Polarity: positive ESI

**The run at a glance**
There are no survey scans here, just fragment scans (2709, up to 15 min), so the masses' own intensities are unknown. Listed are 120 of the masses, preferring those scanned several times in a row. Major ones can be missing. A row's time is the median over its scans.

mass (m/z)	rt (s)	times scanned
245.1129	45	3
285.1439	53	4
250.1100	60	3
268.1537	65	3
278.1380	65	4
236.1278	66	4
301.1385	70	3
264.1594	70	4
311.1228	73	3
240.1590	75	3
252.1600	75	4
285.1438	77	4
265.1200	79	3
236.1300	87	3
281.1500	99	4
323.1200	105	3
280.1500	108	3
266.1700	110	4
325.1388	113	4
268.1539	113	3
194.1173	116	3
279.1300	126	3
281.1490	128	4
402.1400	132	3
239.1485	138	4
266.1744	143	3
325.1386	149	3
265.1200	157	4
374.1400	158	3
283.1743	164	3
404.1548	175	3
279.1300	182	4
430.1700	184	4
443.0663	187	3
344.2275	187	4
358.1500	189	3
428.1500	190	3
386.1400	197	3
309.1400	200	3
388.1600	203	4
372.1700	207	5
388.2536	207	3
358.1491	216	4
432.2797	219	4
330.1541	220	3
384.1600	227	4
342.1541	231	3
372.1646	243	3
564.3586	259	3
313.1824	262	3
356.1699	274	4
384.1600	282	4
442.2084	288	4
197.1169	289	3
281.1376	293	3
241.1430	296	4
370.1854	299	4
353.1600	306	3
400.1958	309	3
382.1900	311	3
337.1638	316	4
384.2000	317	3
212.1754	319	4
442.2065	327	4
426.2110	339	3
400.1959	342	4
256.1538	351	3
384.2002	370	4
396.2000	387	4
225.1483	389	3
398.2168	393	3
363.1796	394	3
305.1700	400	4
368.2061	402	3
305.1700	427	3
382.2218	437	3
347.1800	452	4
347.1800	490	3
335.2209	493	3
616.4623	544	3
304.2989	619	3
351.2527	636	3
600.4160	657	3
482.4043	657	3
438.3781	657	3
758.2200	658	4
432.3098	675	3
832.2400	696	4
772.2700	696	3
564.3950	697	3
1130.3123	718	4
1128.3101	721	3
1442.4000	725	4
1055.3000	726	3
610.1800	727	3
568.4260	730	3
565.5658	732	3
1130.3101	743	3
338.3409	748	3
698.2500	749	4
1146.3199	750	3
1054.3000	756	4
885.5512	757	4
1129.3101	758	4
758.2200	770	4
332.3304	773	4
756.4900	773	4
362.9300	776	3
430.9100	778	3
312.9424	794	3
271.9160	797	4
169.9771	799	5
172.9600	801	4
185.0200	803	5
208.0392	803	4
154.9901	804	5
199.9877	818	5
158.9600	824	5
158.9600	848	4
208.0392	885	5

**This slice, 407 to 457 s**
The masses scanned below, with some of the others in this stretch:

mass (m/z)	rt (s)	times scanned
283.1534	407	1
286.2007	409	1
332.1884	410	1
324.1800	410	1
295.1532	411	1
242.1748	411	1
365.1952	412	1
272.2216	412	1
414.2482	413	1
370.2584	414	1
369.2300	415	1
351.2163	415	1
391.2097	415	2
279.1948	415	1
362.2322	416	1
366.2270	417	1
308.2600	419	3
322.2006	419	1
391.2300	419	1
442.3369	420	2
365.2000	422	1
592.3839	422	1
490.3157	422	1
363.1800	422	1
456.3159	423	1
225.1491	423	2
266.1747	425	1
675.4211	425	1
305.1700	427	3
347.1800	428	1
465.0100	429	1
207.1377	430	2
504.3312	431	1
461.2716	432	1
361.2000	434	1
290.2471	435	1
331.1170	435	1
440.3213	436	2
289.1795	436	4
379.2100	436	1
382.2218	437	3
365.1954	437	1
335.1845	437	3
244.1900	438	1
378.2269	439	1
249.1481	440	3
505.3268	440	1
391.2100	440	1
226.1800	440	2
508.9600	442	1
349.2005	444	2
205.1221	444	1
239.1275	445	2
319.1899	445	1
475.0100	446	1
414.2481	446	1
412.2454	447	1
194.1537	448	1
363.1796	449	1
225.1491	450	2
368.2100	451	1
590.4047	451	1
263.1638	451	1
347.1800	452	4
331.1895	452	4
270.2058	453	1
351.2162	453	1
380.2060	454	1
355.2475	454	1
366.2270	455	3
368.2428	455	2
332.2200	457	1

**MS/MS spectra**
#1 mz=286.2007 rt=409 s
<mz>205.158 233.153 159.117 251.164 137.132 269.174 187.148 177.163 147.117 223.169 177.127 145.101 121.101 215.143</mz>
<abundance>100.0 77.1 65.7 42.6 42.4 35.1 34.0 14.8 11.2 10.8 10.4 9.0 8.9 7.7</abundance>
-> Fragment formulas: 269.174 C15H25O4+, 251.164 C15H23O3+, 233.153 C15H21O2+, 205.158 C14H21O+, 159.117 C12H15+, 137.132 C10H17+. C15H28NO4+; most likely C15H24O4 as [M+NH4]+. No structure assigned.

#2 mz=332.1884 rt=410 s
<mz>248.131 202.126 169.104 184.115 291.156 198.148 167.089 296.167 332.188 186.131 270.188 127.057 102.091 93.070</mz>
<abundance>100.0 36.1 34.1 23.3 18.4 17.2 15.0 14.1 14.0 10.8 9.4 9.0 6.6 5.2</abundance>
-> C16H30NO4S+; most likely C16H29NO4S as [M+H]+. No structure assigned.

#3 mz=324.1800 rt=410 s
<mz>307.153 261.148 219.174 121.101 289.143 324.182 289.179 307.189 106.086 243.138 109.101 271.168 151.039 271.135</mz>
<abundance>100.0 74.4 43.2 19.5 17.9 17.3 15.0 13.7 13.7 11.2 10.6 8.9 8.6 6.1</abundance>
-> Assigned ions: 307.153 C17H23O5+, 261.148 C16H21O3+, 219.174 C15H23O+. Ion formula C17H26NO5+; adduct and structure open.

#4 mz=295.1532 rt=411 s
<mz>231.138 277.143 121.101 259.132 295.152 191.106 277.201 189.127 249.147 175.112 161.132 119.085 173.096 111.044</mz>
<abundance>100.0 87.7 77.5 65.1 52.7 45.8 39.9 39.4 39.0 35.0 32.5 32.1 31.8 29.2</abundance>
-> C16H23O5+; most likely C16H22O5 as [M+H]+. No structure assigned.

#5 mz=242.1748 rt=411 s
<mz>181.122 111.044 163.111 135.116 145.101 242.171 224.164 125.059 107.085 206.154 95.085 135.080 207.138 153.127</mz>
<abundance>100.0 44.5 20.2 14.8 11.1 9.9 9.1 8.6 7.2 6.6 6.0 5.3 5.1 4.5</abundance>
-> Ion formula C13H24NO3+; adduct and structure open.

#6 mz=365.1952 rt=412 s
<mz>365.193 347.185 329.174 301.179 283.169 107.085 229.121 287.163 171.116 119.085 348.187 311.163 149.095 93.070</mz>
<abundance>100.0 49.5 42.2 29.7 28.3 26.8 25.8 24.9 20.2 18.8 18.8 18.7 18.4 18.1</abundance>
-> Peaks explained: 347.185 C20H27O5+, 329.174 C20H25O4+, 301.179 C19H25O3+. C20H29O6+; most likely C20H28O6 as [M+H]+. No structure assigned.

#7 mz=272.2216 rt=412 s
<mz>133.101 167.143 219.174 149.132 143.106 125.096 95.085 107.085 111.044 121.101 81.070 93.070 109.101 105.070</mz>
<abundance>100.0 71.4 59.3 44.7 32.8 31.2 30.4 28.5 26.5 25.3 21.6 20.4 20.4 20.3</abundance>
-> Fragment formulas: 219.174 C15H23O+, 167.143 C11H19O+, 149.132 C11H17+, 143.106 C8H15O2+. C15H30NO3+; most likely C15H26O3 as [M+NH4]+. No structure assigned.

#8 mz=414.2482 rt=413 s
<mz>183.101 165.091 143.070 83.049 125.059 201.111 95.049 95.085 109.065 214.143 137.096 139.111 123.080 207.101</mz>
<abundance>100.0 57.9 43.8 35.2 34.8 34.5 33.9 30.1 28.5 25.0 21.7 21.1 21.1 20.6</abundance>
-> C21H36NO7+; most likely C21H35NO7 as [M+H]+. No structure assigned.

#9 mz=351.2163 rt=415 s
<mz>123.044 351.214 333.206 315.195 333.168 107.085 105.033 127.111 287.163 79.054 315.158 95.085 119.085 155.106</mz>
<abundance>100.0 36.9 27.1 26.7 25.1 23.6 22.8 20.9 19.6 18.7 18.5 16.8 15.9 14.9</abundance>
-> Ion formula C20H31O5+; adduct and structure open.

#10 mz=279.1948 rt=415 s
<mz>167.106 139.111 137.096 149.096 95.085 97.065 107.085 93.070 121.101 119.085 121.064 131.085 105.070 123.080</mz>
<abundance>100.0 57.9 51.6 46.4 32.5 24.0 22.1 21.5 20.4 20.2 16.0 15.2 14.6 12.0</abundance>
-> Ion formula C17H27O3+; adduct and structure open.

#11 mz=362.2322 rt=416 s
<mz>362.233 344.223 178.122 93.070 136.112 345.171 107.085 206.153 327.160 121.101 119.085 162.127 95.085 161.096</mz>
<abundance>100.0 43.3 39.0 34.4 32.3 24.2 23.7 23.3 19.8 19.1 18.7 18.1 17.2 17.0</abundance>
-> C21H32NO4+; most likely C21H31NO4 as [M+H]+. No structure assigned.

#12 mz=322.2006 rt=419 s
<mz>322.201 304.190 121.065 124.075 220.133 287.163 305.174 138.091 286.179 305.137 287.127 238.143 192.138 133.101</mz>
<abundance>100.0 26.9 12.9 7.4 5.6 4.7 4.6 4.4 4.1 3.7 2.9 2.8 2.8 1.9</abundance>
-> Ion formula C18H28NO4+; adduct and structure open.

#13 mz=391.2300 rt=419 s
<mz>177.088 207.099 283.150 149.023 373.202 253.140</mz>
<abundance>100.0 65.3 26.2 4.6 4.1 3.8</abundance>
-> Best structure, with high confidence: Hexa(methoxymethyl)melamine, COCN(COC)c1nc(N(COC)COC)nc(N(COC)COC)n1 (C15H30N6O6, [M+H]+).
Chance of each structure for C15H30N6O6 [M+H]+:
  0.91 Hexa(methoxymethyl)melamine, COCN(COC)c1nc(N(COC)COC)nc(N(COC)COC)n1
  0.09 other

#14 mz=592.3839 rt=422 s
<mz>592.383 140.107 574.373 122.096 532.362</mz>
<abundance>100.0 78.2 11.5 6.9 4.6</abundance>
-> Ion formula C33H54NO8+; adduct and structure open.

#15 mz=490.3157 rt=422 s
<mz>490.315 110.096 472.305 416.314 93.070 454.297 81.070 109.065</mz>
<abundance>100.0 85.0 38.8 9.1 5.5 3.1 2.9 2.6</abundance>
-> Ion formula C28H44NO6+; adduct and structure open.

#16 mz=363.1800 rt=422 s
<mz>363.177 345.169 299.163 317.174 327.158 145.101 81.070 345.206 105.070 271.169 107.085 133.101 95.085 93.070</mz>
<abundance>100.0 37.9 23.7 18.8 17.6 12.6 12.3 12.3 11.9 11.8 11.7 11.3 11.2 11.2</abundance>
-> Fragments: 345.169 C20H25O5+, 317.174 C19H25O4+, 299.163 C19H23O3+. C20H27O6+; most likely C20H26O6 as [M+H]+. No structure assigned.

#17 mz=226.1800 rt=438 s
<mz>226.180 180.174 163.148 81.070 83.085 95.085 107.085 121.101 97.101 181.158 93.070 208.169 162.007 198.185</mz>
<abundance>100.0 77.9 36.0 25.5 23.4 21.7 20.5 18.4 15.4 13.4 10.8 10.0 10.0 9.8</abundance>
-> Fragment formulas: 180.174 C12H22N+, 163.148 C12H19+, 107.085 C8H11+, 95.085 C7H11+, 83.085 C6H11+, 81.070 C6H9+. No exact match. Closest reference: Brassylic acid, O=C(O)CCCCCCCCCCCC(=O)O ([M+H-H2O]+ 227.1642), shifted by -0.9840 (+HN -O). That gives C13H24NO2+. Probably O replaced by NH (such as acid to amide); the site is not known. Treat the relationship as a lead only.

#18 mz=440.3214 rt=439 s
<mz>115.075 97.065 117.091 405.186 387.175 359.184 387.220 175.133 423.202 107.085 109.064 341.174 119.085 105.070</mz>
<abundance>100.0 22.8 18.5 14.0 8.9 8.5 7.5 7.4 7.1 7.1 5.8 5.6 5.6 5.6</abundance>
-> Assigned ions: 175.133 C9H19O3+, 117.091 C6H13O2+, 115.075 C6H11O2+, 97.065 C6H9O+. C21H46NO8+; most likely C21H42O8 as [M+NH4]+. No structure assigned. Likely class: Organooxygen compounds.

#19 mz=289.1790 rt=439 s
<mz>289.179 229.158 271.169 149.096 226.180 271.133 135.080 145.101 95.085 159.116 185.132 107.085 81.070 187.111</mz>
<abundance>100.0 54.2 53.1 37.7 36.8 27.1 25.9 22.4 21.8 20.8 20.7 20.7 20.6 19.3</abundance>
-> Ion formula C18H25O3+; adduct and structure open.

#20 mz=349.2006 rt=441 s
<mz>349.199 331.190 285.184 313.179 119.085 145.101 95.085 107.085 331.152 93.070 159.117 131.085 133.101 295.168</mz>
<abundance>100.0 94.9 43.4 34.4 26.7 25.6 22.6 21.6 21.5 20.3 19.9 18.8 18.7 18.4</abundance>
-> Assigned product ions: 331.190 C20H27O4+, 285.184 C19H25O2+. Ion formula C20H29O5+; adduct and structure open.

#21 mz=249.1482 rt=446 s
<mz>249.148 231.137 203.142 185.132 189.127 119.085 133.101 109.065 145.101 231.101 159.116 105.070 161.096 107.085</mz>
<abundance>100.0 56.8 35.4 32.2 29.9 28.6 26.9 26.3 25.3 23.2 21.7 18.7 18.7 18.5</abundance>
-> Peaks explained: 231.137 C15H19O2+, 203.142 C14H19O+, 189.127 C13H17O+, 185.132 C14H17+, 119.085 C9H11+, 109.065 C7H9O+. Ion formula C15H21O3+; adduct and structure open. Likely class: Prenol lipids.

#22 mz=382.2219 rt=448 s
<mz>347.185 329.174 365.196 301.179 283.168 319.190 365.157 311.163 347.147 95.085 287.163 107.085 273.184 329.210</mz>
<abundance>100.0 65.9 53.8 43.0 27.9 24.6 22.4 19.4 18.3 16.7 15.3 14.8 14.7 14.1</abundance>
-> C20H32NO6+; most likely C20H28O6 as [M+NH4]+. No structure assigned.

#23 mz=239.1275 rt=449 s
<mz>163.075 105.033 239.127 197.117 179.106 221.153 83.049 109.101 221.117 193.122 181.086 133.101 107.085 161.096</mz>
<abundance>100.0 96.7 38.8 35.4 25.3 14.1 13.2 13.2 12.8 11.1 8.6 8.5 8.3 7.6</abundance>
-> C13H19O4+; most likely C13H18O4 as [M+H]+. No structure assigned.

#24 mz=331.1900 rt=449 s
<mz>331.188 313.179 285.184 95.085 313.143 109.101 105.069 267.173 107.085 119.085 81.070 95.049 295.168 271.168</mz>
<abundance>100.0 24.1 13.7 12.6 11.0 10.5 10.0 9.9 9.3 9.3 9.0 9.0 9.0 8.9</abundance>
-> Fragment formulas: 313.179 C20H25O3+, 285.184 C19H25O2+, 109.101 C8H13+, 95.085 C7H11+. Ion formula C20H27O4+; adduct and structure open.

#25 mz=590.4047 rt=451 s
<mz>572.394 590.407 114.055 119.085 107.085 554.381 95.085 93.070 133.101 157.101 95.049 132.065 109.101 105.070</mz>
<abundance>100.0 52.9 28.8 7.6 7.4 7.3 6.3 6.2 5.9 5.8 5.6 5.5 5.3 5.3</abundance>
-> Ion formula C34H56NO7+; adduct and structure open.

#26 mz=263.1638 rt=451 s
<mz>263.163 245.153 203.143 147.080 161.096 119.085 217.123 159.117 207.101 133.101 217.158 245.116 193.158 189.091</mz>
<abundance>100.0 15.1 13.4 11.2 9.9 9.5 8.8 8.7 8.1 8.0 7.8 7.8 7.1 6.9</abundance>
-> Ion formula C16H23O3+; adduct and structure open.

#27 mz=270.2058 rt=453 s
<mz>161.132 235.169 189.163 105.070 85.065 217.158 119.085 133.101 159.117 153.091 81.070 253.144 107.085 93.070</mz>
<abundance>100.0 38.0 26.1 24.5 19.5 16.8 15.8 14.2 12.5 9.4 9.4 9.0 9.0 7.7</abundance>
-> Assigned product ions: 235.169 C15H23O2+, 217.158 C15H21O+, 189.163 C14H21+, 161.132 C12H17+, 105.070 C8H9+, 85.065 C5H9O+. Ion formula C15H28NO3+; adduct and structure open.

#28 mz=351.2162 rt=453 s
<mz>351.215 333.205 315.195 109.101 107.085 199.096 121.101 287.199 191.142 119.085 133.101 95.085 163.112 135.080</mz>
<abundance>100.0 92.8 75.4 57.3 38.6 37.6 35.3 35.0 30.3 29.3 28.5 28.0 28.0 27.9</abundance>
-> Ion formula C20H31O5+; adduct and structure open.

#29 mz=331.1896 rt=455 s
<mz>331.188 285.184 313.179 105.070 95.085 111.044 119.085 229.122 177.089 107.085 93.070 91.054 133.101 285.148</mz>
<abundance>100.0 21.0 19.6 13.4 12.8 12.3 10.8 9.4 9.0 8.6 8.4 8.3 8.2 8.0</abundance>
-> Assigned ions: 313.179 C20H25O3+, 285.184 C19H25O2+, 105.070 C8H9+. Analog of pinusolidic acid (C=C1CCC2C(C)(C(=O)O)CCCC2(C)C1CCC1=CCOC1=O); mass difference -2.0157, -H2. Ion C20H27O4+, neutral C20H26O4. The formula is firmer than the structure.

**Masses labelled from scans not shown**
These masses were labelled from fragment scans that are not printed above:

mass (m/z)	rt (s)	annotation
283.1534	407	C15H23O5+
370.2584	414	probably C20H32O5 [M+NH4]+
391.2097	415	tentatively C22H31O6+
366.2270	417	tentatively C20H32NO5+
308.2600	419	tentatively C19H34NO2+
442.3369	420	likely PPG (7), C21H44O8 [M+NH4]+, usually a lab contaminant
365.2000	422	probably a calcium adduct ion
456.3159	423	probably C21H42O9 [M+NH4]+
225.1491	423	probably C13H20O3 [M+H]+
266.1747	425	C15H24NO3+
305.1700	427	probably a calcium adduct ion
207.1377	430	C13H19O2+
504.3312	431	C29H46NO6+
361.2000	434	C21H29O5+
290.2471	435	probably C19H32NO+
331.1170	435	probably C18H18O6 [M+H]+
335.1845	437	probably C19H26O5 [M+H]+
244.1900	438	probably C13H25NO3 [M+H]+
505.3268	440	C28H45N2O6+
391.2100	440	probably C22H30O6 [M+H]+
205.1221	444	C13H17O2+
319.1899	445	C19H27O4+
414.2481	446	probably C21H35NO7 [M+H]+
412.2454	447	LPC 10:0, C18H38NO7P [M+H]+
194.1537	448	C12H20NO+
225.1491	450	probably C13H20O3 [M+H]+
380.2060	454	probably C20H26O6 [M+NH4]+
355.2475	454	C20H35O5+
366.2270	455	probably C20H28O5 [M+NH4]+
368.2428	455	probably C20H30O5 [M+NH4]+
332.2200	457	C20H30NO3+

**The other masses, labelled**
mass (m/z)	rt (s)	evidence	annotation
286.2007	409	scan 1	probably C15H24O4 [M+NH4]+
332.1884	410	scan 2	probably C16H29NO4S [M+H]+
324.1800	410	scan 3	C17H26NO5+
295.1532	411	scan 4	probably C16H22O5 [M+H]+
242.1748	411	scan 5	C13H24NO3+
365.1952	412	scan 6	probably C20H28O6 [M+H]+
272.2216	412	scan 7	probably C15H26O3 [M+NH4]+
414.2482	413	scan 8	probably C21H35NO7 [M+H]+
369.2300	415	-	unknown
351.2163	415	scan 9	C20H31O5+
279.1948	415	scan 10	C17H27O3+
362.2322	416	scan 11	probably C21H31NO4 [M+H]+
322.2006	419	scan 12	C18H28NO4+
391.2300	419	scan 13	Hexa(methoxymethyl)melamine, C15H30N6O6 [M+H]+, usually a lab contaminant
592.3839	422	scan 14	C33H54NO8+
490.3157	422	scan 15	C28H44NO6+
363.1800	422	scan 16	probably C20H26O6 [M+H]+
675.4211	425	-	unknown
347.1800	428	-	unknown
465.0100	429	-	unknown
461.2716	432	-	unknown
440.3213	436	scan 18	probably C21H42O8 [M+NH4]+
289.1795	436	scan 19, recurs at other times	C18H25O3+ (perhaps background, or a peak's tail)
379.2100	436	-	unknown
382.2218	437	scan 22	probably C20H28O6 [M+NH4]+
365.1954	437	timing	probably [M+H]+ of the molecule that gives 382.2218 (C20H28O6)
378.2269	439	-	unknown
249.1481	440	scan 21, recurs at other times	C15H21O3+ (perhaps background, or a peak's tail)
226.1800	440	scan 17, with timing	probably [M+H-H2O]+ of the molecule that gives 244.1900 (C13H25NO3)
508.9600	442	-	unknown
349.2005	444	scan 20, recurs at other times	C20H29O5+ (perhaps background, or a peak's tail)
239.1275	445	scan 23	probably C13H18O4 [M+H]+
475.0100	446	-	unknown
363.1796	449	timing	probably [M+H]+ of the molecule that gives 380.2060 (C20H26O6)
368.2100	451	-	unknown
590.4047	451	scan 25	C34H56NO7+
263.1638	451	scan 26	C16H23O3+
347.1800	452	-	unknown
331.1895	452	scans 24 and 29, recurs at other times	C20H27O4+ (perhaps background, or a peak's tail)
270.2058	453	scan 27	C15H28NO3+
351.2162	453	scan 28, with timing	probably [M+H]+ of the molecule that gives 368.2428 (C20H30O5)

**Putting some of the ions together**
- At 437 s, 2 masses probably come from one molecule, C20H28O6: 382.2218 [M+NH4]+ and 365.1954 [M+H]+.
- At 438 s, 2 masses probably come from one molecule, C13H25NO3: 244.1900 [M+H]+ and 226.1800 [M+H-H2O]+.
- At 454 s, 2 masses probably come from one molecule, C20H26O6: 380.2060 [M+NH4]+ and 363.1796 [M+H]+.
- At 455 s, 2 masses probably come from one molecule, C20H30O5: 368.2428 [M+NH4]+ and 351.2162 [M+H]+.